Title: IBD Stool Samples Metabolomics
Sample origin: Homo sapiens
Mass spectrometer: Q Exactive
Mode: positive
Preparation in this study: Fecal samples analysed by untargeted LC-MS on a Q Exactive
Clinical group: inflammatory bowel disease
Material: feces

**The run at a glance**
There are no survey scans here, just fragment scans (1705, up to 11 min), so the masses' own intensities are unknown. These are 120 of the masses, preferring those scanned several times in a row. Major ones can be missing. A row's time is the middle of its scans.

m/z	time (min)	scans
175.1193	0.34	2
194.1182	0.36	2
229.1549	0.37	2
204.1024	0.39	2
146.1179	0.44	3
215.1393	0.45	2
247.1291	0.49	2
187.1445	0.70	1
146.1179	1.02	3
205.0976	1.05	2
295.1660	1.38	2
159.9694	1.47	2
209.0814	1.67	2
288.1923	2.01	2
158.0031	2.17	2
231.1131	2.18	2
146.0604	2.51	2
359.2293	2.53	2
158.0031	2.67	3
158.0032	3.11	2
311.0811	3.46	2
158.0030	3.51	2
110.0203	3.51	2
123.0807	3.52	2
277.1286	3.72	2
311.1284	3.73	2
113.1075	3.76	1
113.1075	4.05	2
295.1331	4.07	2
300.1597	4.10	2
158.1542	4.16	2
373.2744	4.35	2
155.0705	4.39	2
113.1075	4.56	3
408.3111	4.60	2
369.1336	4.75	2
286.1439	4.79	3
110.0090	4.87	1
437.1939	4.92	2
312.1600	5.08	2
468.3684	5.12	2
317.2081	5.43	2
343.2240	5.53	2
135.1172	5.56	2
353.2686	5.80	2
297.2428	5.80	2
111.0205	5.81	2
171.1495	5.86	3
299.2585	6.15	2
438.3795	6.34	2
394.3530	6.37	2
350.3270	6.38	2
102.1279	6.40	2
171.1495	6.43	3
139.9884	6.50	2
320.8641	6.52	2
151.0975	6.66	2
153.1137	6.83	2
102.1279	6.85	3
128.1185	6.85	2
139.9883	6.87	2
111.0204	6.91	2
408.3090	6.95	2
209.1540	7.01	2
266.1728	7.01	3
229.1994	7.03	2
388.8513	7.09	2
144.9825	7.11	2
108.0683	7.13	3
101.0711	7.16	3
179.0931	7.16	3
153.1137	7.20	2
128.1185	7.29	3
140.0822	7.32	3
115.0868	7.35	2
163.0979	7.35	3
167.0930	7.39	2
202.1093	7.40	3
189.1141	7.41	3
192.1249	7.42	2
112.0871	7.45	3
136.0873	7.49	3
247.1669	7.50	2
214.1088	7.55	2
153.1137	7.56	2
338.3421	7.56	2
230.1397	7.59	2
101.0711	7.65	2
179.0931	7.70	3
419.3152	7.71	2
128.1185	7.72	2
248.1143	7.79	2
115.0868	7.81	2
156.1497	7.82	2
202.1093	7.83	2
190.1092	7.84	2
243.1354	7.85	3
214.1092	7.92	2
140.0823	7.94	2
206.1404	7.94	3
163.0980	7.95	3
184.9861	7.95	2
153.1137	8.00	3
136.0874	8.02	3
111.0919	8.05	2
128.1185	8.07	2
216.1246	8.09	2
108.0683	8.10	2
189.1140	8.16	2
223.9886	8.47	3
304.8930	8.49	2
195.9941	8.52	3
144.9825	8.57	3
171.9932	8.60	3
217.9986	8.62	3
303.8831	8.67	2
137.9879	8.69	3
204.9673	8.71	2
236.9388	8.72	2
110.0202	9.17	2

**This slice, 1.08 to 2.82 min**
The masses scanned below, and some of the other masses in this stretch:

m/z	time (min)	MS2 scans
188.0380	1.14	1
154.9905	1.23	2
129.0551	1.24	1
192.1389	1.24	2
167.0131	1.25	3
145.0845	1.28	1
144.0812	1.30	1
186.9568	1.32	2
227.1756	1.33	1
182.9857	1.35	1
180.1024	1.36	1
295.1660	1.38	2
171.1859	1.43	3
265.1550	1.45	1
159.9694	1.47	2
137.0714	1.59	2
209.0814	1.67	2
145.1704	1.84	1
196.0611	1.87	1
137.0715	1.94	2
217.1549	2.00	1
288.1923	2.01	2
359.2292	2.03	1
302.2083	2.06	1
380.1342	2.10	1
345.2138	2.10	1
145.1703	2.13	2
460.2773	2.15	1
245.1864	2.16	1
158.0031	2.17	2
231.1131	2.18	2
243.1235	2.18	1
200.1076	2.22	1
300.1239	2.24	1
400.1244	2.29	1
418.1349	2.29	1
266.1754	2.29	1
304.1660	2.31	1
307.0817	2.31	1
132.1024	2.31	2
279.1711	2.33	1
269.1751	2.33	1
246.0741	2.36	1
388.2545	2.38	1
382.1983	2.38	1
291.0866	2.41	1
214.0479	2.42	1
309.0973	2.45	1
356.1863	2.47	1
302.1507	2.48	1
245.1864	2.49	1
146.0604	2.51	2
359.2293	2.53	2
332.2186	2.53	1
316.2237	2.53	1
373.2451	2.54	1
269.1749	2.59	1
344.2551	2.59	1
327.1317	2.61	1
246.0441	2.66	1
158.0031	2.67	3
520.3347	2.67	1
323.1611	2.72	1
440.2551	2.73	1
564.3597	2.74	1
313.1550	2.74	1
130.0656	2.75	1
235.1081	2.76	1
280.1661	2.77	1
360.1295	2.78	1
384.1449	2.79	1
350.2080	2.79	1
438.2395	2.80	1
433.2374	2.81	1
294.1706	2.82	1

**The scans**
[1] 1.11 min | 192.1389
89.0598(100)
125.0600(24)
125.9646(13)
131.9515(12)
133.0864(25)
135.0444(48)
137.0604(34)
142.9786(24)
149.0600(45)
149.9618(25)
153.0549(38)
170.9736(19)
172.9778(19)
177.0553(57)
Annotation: Ion formula C12H18NO+; adduct and structure open. A better scan would help confirm this. Some main peaks are unassigned, so the spectrum may be mixed.

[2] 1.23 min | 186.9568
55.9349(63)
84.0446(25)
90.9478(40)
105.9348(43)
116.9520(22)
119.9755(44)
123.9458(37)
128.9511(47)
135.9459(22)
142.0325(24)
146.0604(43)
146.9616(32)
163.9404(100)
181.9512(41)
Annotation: Reads as inorganic or metal-containing ion.

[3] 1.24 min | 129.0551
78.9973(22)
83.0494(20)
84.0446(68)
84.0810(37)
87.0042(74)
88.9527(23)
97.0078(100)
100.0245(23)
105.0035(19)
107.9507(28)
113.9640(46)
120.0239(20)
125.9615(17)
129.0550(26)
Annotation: Precursor loses CH2O2 to 83.0494. By mass alone: 84.0446 C4H6NO+, 83.0494 C5H7O+. No confident formula. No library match.

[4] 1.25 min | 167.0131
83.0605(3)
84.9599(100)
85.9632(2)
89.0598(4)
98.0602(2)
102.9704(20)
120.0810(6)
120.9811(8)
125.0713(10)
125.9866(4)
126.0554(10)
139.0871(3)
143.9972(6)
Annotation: Probably not a sample metabolite as such: calcium adduct ion, CaC5H7N2O2+.

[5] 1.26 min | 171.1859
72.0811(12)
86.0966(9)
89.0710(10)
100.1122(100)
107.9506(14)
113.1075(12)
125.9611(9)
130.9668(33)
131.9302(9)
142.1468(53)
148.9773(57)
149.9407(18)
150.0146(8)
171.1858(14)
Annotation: Likely formula C10H22N2 ([M+H]+, ion C10H23N2+).
Peak formulas, by exact mass: 171.1858: precursor; 113.1075: C6H13N2+ (loss of C4H10); 100.1122: C6H14N+ (loss of C4H9N); 86.0966: C5H12N+ (loss of C5H11N); 72.0811: C4H10N+ (loss of C6H13N)
Ranked candidates for C10H22N2 [M+H]+: N,N,N',N'-tetraethylethene-1,2-diamine, CCN(C=CN(CC)CC)CC 17%; something else 83%

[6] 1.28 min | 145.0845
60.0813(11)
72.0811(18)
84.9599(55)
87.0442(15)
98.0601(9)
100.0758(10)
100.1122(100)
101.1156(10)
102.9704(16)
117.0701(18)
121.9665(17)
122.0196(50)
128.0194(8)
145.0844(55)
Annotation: By mass alone: 100.0758 C5H10NO+, 98.0601 C5H8NO+, 87.0442 C4H7O2+, 72.0811 C4H10N+. No confident formula. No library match.

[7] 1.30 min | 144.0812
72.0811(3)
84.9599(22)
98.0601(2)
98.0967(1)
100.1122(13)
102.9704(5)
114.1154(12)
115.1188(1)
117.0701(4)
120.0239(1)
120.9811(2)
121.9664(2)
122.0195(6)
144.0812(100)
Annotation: Ion formula probably C10H10N+. The call may need more than this one scan.

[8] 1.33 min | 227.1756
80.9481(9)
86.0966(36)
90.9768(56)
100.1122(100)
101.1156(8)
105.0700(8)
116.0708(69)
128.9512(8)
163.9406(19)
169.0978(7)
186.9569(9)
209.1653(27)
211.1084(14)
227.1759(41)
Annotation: Ion formula probably C12H23N2O2+.
Peak formulas, by exact mass: 227.1759: precursor; 209.1653: C12H21N2O+ (loss of H2O); 169.0978: C8H13N2O2+ (loss of C4H10); 116.0708: C5H10NO2+ (loss of C7H13N); 105.0700: C8H9+; 100.1122: C6H14N+ (loss of C6H9NO2); 86.0966: C5H12N+ (loss of C7H11NO2)
Ranked candidates for C12H22N2O2 [M+H]+: 1,8-diazacyclotetradecane-2,7-dione, O=C1CCCCC(=O)NCCCCCCN1 23%; something else 77%

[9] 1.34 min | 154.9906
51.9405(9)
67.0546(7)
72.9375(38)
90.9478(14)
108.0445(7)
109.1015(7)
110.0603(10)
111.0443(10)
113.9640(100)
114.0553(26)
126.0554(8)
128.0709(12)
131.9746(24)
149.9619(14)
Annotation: Probably not a sample metabolite as such: iron adduct ion, FeC4H7N2O+.

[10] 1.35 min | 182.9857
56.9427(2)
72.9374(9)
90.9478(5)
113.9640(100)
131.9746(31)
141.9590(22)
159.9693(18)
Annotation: Reads as inorganic or metal-containing ion.

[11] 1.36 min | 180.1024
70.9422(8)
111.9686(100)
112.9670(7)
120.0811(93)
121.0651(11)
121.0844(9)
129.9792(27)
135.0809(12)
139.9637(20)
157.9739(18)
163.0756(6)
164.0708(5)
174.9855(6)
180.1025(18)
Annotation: C10H13NO2, seen as [M+H]+; assigned to Methyl l-phenylalaninate, COC(=O)C(N)Cc1ccccc1. Some main peaks are unassigned, so the spectrum may be mixed.

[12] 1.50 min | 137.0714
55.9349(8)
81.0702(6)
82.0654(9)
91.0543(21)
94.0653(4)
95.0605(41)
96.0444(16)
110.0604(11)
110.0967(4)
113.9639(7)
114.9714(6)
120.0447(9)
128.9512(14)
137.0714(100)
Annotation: Ion formula C7H9N2O+; adduct and structure open.
Peak formulas, by exact mass: 137.0714: precursor; 120.0447: C7H6NO+ (loss of NH3); 110.0604: C6H8NO+ (loss of HCN); 96.0444: C5H6NO+ (loss of C2H3N); 95.0605: C5H7N2+ (loss of C2H2O); 94.0653: C6H8N+ (loss of HNCO); 82.0654: C5H8N+ (loss of C2HNO); 81.0702: C6H9+ (loss of CN2O)

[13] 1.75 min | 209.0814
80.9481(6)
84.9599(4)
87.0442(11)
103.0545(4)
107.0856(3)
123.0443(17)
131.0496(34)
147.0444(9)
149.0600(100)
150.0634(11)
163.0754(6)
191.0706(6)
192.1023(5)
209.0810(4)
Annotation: Ion formula C11H13O4+; adduct and structure open.
Peak formulas, by exact mass: 209.0810: precursor; 191.0706: C11H11O3+ (loss of H2O); 163.0754: C10H11O2+ (loss of CH2O2); 149.0600: C9H9O2+ (loss of C2H4O2); 147.0444: C9H7O2+ (loss of C2H6O2); 131.0496: C9H7O+ (loss of C2H6O3); 123.0443: C7H7O2+ (loss of C4H6O2); 103.0545: C8H7+ (loss of C3H6O4); 87.0442: C4H7O2+ (loss of C7H6O2)

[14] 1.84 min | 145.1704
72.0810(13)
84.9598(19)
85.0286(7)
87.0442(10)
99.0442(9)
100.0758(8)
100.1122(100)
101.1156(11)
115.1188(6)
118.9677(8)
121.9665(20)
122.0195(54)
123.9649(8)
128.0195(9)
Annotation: Likely formula C8H20N2 ([M+H]+, ion C8H21N2+). Class: Organonitrogen compounds.
Peak formulas, by exact mass: 100.1122: C6H14N+ (loss of C2H7N); 72.0810: C4H10N+ (loss of C4H11N)

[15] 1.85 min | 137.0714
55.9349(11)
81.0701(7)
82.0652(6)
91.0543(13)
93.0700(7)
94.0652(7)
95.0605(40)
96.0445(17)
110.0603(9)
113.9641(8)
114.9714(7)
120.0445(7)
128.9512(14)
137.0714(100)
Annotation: Ion formula C7H9N2O+; adduct and structure open.
Peak formulas, by exact mass: 137.0714: precursor; 120.0445: C7H6NO+ (loss of NH3); 110.0603: C6H8NO+ (loss of HCN); 96.0445: C5H6NO+ (loss of C2H3N); 95.0605: C5H7N2+ (loss of C2H2O); 94.0652: C6H8N+ (loss of HNCO); 82.0652: C5H8N+ (loss of C2HNO); 81.0701: C6H9+ (loss of CN2O)

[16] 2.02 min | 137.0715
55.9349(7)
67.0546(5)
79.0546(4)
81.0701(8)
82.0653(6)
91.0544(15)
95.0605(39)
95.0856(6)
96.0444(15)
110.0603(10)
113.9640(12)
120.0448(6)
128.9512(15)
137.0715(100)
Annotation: Ion formula C7H9N2O+; adduct and structure open.
Peak formulas, by exact mass: 137.0715: precursor; 120.0448: C7H6NO+ (loss of NH3); 110.0603: C6H8NO+ (loss of HCN); 96.0444: C5H6NO+ (loss of C2H3N); 95.0605: C5H7N2+ (loss of C2H2O); 82.0653: C5H8N+ (loss of C2HNO); 81.0701: C6H9+ (loss of CN2O); 79.0546: C6H7+ (loss of CH2N2O); 67.0546: C5H7+ (loss of C2H2N2O)

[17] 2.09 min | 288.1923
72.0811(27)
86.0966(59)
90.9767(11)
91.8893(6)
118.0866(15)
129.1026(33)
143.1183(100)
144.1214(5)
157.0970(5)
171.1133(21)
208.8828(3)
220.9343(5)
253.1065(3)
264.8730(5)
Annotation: Likely formula C13H25N3O4 ([M+H]+, ion C13H26N3O4+).
Peak formulas, by exact mass: 171.1133: C8H15N2O2+ (loss of C5H11NO2); 157.0970: C7H13N2O2+ (loss of C6H13NO2); 143.1183: C7H15N2O+ (loss of C6H11NO3); 129.1026: C6H13N2O+ (loss of C7H13NO3); 118.0866: C5H12NO2+ (loss of C8H14N2O2); 86.0966: C5H12N+; 72.0811: C4H10N+
Ranked candidates for C13H25N3O4 [M+H]+: Gly-Ile-Val, CCC(C)C(NC(=O)CN)C(=O)NC(C(=O)O)C(C)C 23%; Gly-Leu-Val, CC(C)CC(NC(=O)CN)C(=O)NC(C(=O)O)C(C)C 7%; something else 70%

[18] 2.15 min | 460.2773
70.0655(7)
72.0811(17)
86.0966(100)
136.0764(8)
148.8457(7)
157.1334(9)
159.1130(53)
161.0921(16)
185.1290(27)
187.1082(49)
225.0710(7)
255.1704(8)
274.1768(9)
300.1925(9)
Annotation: Likely formula C20H37N5O7 ([M+H]+, ion C20H38N5O7+). Class: Carboxylic acids and derivatives.
Peak formulas, by exact mass: 300.1925: C14H26N3O4+ (loss of C6H12N2O3); 274.1768: C12H24N3O4+ (loss of C8H14N2O3); 255.1704: C13H23N2O3+; 187.1082: C8H15N2O3+; 185.1290: C9H17N2O2+; 161.0921: C6H13N2O3+; 159.1130: C7H15N2O2+; 157.1334: C8H17N2O+; 136.0764: C8H10NO+; 86.0966: C5H12N+; 72.0811: C4H10N+; 70.0655: C4H8N+
Ranked candidates for C20H37N5O7 [M+H]+: CCC(C)C(NC(=O)C(NC(=O)C(N)CO)C(C)C)C(=O)NC(C)C(=O)NC(C)C(=O)O (in silico) 11%; something else 89%

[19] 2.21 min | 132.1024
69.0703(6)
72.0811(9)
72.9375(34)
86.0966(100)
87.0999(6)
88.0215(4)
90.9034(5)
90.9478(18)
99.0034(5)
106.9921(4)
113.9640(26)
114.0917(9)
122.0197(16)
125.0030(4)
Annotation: Likely formula C6H13NO2 ([M+H]+, ion C6H14NO2+). Class: Carboxylic acids and derivatives.
Peak formulas, by exact mass: 114.0917: C6H12NO+ (loss of H2O); 86.0966: C5H12N+ (loss of CH2O2); 72.0811: C4H10N+ (loss of C2H4O2); 69.0703: C5H9+ (loss of CH5NO2)
Ranked candidates for C6H13NO2 [M+H]+: Leucine, CC(C)CC(N)C(=O)O 29%; Isoleucine, CCC(C)C(N)C(=O)O 12%; Norleucine, CCCCC(N)C(=O)O 5%; something else 54%

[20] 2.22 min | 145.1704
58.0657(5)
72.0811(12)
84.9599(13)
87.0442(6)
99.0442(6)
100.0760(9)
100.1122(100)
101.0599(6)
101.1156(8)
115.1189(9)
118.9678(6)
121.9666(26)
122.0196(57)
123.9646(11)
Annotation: Likely formula C8H20N2 ([M+H]+, ion C8H21N2+). Class: Organonitrogen compounds.
Peak formulas, by exact mass: 100.1122: C6H14N+ (loss of C2H7N); 72.0811: C4H10N+ (loss of C4H11N); 58.0657: C3H8N+ (loss of C5H13N)

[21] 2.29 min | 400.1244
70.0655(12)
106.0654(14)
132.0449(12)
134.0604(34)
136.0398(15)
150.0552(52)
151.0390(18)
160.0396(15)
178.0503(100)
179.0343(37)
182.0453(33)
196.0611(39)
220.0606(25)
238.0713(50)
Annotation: Ion formula C17H22NO10+; adduct and structure open.
Peak formulas, by exact mass: 238.0713: C11H12NO5+ (loss of C6H10O5); 220.0606: C11H10NO4+ (loss of C6H12O6); 196.0611: C9H10NO4+; 182.0453: C8H8NO4+; 179.0343: C9H7O4+; 178.0503: C9H8NO3+; 160.0396: C9H6NO2+; 151.0390: C8H7O3+; 150.0552: C8H8NO2+; 136.0398: C7H6NO2+; 134.0604: C8H8NO+; 132.0449: C8H6NO+; 106.0654: C7H8N+; 70.0655: C4H8N+

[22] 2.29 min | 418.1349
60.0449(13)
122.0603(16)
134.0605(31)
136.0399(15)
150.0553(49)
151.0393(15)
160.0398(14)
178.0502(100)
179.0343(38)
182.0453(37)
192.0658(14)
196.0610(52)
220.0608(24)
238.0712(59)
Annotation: Ion formula C17H24NO11+; adduct and structure open.
Peak formulas, by exact mass: 238.0712: C11H12NO5+ (loss of C6H12O6); 220.0608: C11H10NO4+ (loss of C6H14O7); 196.0610: C9H10NO4+; 192.0658: C10H10NO3+; 182.0453: C8H8NO4+; 179.0343: C9H7O4+; 178.0502: C9H8NO3+; 160.0398: C9H6NO2+; 151.0393: C8H7O3+; 150.0553: C8H8NO2+; 136.0399: C7H6NO2+; 134.0605: C8H8NO+; 122.0603: C7H8NO+; 60.0449: C2H6NO+

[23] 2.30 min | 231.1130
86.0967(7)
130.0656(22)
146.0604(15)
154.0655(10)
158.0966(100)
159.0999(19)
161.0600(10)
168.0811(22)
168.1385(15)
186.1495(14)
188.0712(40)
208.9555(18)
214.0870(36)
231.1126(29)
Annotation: Formula C13H14N2O2, ion [M+H]+. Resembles Tetrahydroharman-3-carboxylic acid (CC1NC(C(=O)O)Cc2c1[nH]c1ccccc21) but not peak for peak; possibly an isomer. Class: Alkaloids and derivatives / Harmala alkaloids.
Peak formulas, by exact mass: 231.1126: precursor; 214.0870: C13H12NO2+ (loss of NH3); 188.0712: C11H10NO2+ (loss of C2H5N); 168.0811: C12H10N+ (loss of CH5NO2); 158.0966: C11H12N+ (loss of C2H3NO2); 154.0655: C11H8N+ (loss of C2H7NO2); 146.0604: C9H8NO+ (loss of C4H7NO); 130.0656: C9H8N+ (loss of C4H7NO2)

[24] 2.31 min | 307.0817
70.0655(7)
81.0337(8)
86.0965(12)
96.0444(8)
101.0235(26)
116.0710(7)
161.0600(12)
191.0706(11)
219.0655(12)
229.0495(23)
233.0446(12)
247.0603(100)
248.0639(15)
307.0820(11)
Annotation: Formula only (level 4): ion C15H15O7+; adduct uncertain.
Peak formulas, by exact mass: 307.0820: precursor; 247.0603: C13H11O5+ (loss of C2H4O2); 233.0446: C12H9O5+ (loss of C3H6O2); 229.0495: C13H9O4+ (loss of C2H6O3); 219.0655: C12H11O4+ (loss of C3H4O3); 191.0706: C11H11O3+ (loss of C4H4O4); 161.0600: C10H9O2+ (loss of C5H6O5); 101.0235: C4H5O3+; 81.0337: C5H5O+

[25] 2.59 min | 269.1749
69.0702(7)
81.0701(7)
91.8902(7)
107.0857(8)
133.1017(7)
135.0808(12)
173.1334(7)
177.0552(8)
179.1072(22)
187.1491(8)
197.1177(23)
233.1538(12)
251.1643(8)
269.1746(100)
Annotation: The ion is best explained as C15H25O4+.
Peak formulas, by exact mass: 269.1746: precursor; 251.1643: C15H23O3+ (loss of H2O); 233.1538: C15H21O2+ (loss of 2 H2O); 197.1177: C11H17O3+ (loss of C4H8O); 187.1491: C14H19+; 179.1072: C11H15O2+ (loss of C4H10O2); 173.1334: C13H17+; 135.0808: C9H11O+ (loss of C6H14O3); 133.1017: C10H13+ (loss of C5H12O4); 107.0857: C8H11+ (loss of C7H14O4); 81.0701: C6H9+ (loss of C9H16O4); 69.0702: C5H9+

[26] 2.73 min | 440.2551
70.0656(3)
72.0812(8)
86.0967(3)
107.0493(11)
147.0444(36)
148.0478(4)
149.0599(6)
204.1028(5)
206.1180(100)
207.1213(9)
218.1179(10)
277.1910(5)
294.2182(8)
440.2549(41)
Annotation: Likely formula C25H33N3O4 ([M+H]+, ion C25H34N3O4+). Class: Cinnamic acids and derivatives.
Peak formulas, by exact mass: 440.2549: precursor; 294.2182: C16H28N3O2+ (loss of C9H6O2); 277.1910: C16H25N2O2+ (loss of C9H9NO2); 218.1179: C13H16NO2+; 206.1180: C12H16NO2+; 204.1028: C12H14NO2+; 149.0599: C9H9O2+; 147.0444: C9H7O2+; 107.0493: C7H7O+; 72.0812: C4H10N+
Ranked candidates for C25H33N3O4 [M+H]+: NCCCCN(CCCNC(=O)CCc1ccc(O)cc1)C(=O)C=Cc1ccc(O)cc1 (in silico) 13%; O=C(C=Cc1ccc(O)cc1)NCCCCNCCCNC(=O)CCc1ccc(O)cc1 (in silico) 9%; something else 78%

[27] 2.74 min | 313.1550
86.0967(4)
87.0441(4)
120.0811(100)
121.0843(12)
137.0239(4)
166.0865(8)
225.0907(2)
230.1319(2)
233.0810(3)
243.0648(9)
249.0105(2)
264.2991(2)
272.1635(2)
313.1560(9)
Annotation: [M+H]+ of C18H20N2O3: Phe-Phe, NC(Cc1ccccc1)C(=O)NC(Cc1ccccc1)C(=O)O, or an isomer much like it. Class: Carboxylic acids and derivatives.
Peak formulas, by exact mass: 313.1560: precursor; 166.0865: C9H12NO2+ (loss of C9H9NO); 120.0811: C8H10N+ (loss of C10H11NO3)

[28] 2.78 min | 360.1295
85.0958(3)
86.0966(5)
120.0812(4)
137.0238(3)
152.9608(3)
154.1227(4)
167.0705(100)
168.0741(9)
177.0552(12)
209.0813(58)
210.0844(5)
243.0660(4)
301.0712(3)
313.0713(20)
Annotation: Likely formula C15H18O9 ([M+NH4]+, ion C15H22NO9+).
Peak formulas, by exact mass: 243.0660: C14H11O4+; 209.0813: C11H13O4+ (loss of C4H9NO5); 177.0552: C10H9O3+ (loss of C5H13NO6); 167.0705: C9H11O3+ (loss of C6H11NO6)
Ranked candidates for C15H18O9 [M+NH4]+: COc1cc(CCC(=O)OC(CC(=O)O)C(=O)O)cc(OC)c1O (in silico) 21%; something else 79%

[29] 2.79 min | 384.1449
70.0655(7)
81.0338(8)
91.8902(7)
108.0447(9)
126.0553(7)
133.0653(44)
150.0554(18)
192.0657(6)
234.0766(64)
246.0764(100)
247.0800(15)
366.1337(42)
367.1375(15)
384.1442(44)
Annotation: Ion formula probably C21H22NO6+.
Peak formulas, by exact mass: 384.1442: precursor; 366.1337: C21H20NO5+ (loss of H2O); 246.0764: C13H12NO4+ (loss of C8H10O2); 234.0766: C12H12NO4+ (loss of C9H10O2); 192.0657: C10H10NO3+ (loss of C11H12O3); 150.0554: C8H8NO2+; 133.0653: C9H9O+; 126.0553: C6H8NO2+; 108.0447: C6H6NO+; 81.0338: C5H5O+; 70.0655: C4H8N+
Ranked candidates for C21H21NO6 [M+H]+: COc1ccc(Cc2nc(C(=O)O)cc3cc(OC)c(OC)cc23)cc1OC 29%; COc1ccc(C(O)=C2C(=O)C(=O)N(C)C2c2ccc(OC)c(OC)c2)cc1 13%; something else 58%

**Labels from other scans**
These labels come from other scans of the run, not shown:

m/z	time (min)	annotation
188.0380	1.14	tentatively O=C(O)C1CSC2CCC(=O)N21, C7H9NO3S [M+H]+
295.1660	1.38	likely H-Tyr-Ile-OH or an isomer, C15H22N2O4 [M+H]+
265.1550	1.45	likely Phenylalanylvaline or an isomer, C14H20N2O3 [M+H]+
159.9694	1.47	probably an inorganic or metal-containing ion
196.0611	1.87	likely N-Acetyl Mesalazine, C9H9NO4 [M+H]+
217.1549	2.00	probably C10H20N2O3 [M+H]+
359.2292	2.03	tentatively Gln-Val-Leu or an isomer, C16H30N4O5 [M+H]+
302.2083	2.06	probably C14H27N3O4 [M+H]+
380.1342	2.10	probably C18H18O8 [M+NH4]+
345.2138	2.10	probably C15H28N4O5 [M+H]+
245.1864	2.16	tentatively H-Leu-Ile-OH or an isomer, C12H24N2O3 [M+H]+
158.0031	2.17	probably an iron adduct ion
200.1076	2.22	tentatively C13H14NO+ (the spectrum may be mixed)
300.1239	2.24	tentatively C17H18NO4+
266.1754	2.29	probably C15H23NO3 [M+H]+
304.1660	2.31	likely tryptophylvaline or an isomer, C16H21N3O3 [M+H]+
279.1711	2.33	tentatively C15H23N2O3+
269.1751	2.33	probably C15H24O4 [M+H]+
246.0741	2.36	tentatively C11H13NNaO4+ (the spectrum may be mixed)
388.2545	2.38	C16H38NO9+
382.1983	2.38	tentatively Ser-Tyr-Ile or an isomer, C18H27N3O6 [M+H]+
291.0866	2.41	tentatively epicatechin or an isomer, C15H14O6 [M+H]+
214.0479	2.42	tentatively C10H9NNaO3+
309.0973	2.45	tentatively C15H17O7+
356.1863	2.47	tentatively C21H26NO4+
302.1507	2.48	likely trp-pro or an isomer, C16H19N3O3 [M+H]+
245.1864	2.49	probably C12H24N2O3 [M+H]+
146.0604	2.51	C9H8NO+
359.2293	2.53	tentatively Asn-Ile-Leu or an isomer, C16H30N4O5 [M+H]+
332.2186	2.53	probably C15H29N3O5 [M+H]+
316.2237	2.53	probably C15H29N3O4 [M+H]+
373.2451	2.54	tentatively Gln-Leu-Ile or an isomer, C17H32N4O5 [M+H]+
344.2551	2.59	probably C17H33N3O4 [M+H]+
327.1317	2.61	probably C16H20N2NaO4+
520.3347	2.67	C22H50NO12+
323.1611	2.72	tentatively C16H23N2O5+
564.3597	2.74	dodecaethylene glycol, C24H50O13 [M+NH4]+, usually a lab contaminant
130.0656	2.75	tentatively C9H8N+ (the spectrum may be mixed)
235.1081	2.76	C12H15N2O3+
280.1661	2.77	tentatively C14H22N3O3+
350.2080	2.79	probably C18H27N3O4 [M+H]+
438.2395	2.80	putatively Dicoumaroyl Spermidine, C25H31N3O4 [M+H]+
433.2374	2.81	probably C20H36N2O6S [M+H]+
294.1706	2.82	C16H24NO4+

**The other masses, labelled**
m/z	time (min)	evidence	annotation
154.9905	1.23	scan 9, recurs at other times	probably an iron adduct ion (perhaps background, or a peak's tail)
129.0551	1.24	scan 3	unknown
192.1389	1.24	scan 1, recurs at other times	probably C12H18NO+ (the spectrum may be mixed) (perhaps background, or a peak's tail)
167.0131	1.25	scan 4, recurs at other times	probably a calcium adduct ion (perhaps background, or a peak's tail)
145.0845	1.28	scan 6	unknown
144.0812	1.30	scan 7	tentatively C10H10N+
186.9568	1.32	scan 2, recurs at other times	probably an inorganic or metal-containing ion (perhaps background, or a peak's tail)
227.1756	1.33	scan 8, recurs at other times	tentatively C12H23N2O2+ (perhaps background, or a peak's tail)
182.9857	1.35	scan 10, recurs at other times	probably an inorganic or metal-containing ion (perhaps background, or a peak's tail)
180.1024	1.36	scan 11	likely Methyl l-phenylalaninate, C10H13NO2 [M+H]+ (the spectrum may be mixed)
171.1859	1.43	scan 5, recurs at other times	probably C10H22N2 [M+H]+ (perhaps background, or a peak's tail)
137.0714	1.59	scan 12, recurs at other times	C7H9N2O+ (perhaps background, or a peak's tail)
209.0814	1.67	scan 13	C11H13O4+
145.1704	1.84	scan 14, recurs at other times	probably C8H20N2 [M+H]+ (perhaps background, or a peak's tail)
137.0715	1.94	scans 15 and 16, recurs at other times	C7H9N2O+ (perhaps background, or a peak's tail)
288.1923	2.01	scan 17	probably C13H25N3O4 [M+H]+
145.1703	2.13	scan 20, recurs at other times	probably C8H20N2 [M+H]+ (perhaps background, or a peak's tail)
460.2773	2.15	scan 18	probably C20H37N5O7 [M+H]+
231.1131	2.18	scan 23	tentatively Tetrahydroharman-3-carboxylic acid or an isomer, C13H14N2O2 [M+H]+
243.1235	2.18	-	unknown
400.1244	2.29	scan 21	C17H22NO10+
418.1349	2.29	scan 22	C17H24NO11+
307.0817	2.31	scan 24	C15H15O7+
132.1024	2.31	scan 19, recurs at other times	probably C6H13NO2 [M+H]+ (perhaps background, or a peak's tail)
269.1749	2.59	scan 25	C15H25O4+
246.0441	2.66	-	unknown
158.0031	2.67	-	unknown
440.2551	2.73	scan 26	probably C25H33N3O4 [M+H]+
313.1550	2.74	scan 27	Phe-Phe or an isomer, C18H20N2O3 [M+H]+
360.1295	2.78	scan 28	probably C15H18O9 [M+NH4]+
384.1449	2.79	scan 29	tentatively C21H22NO6+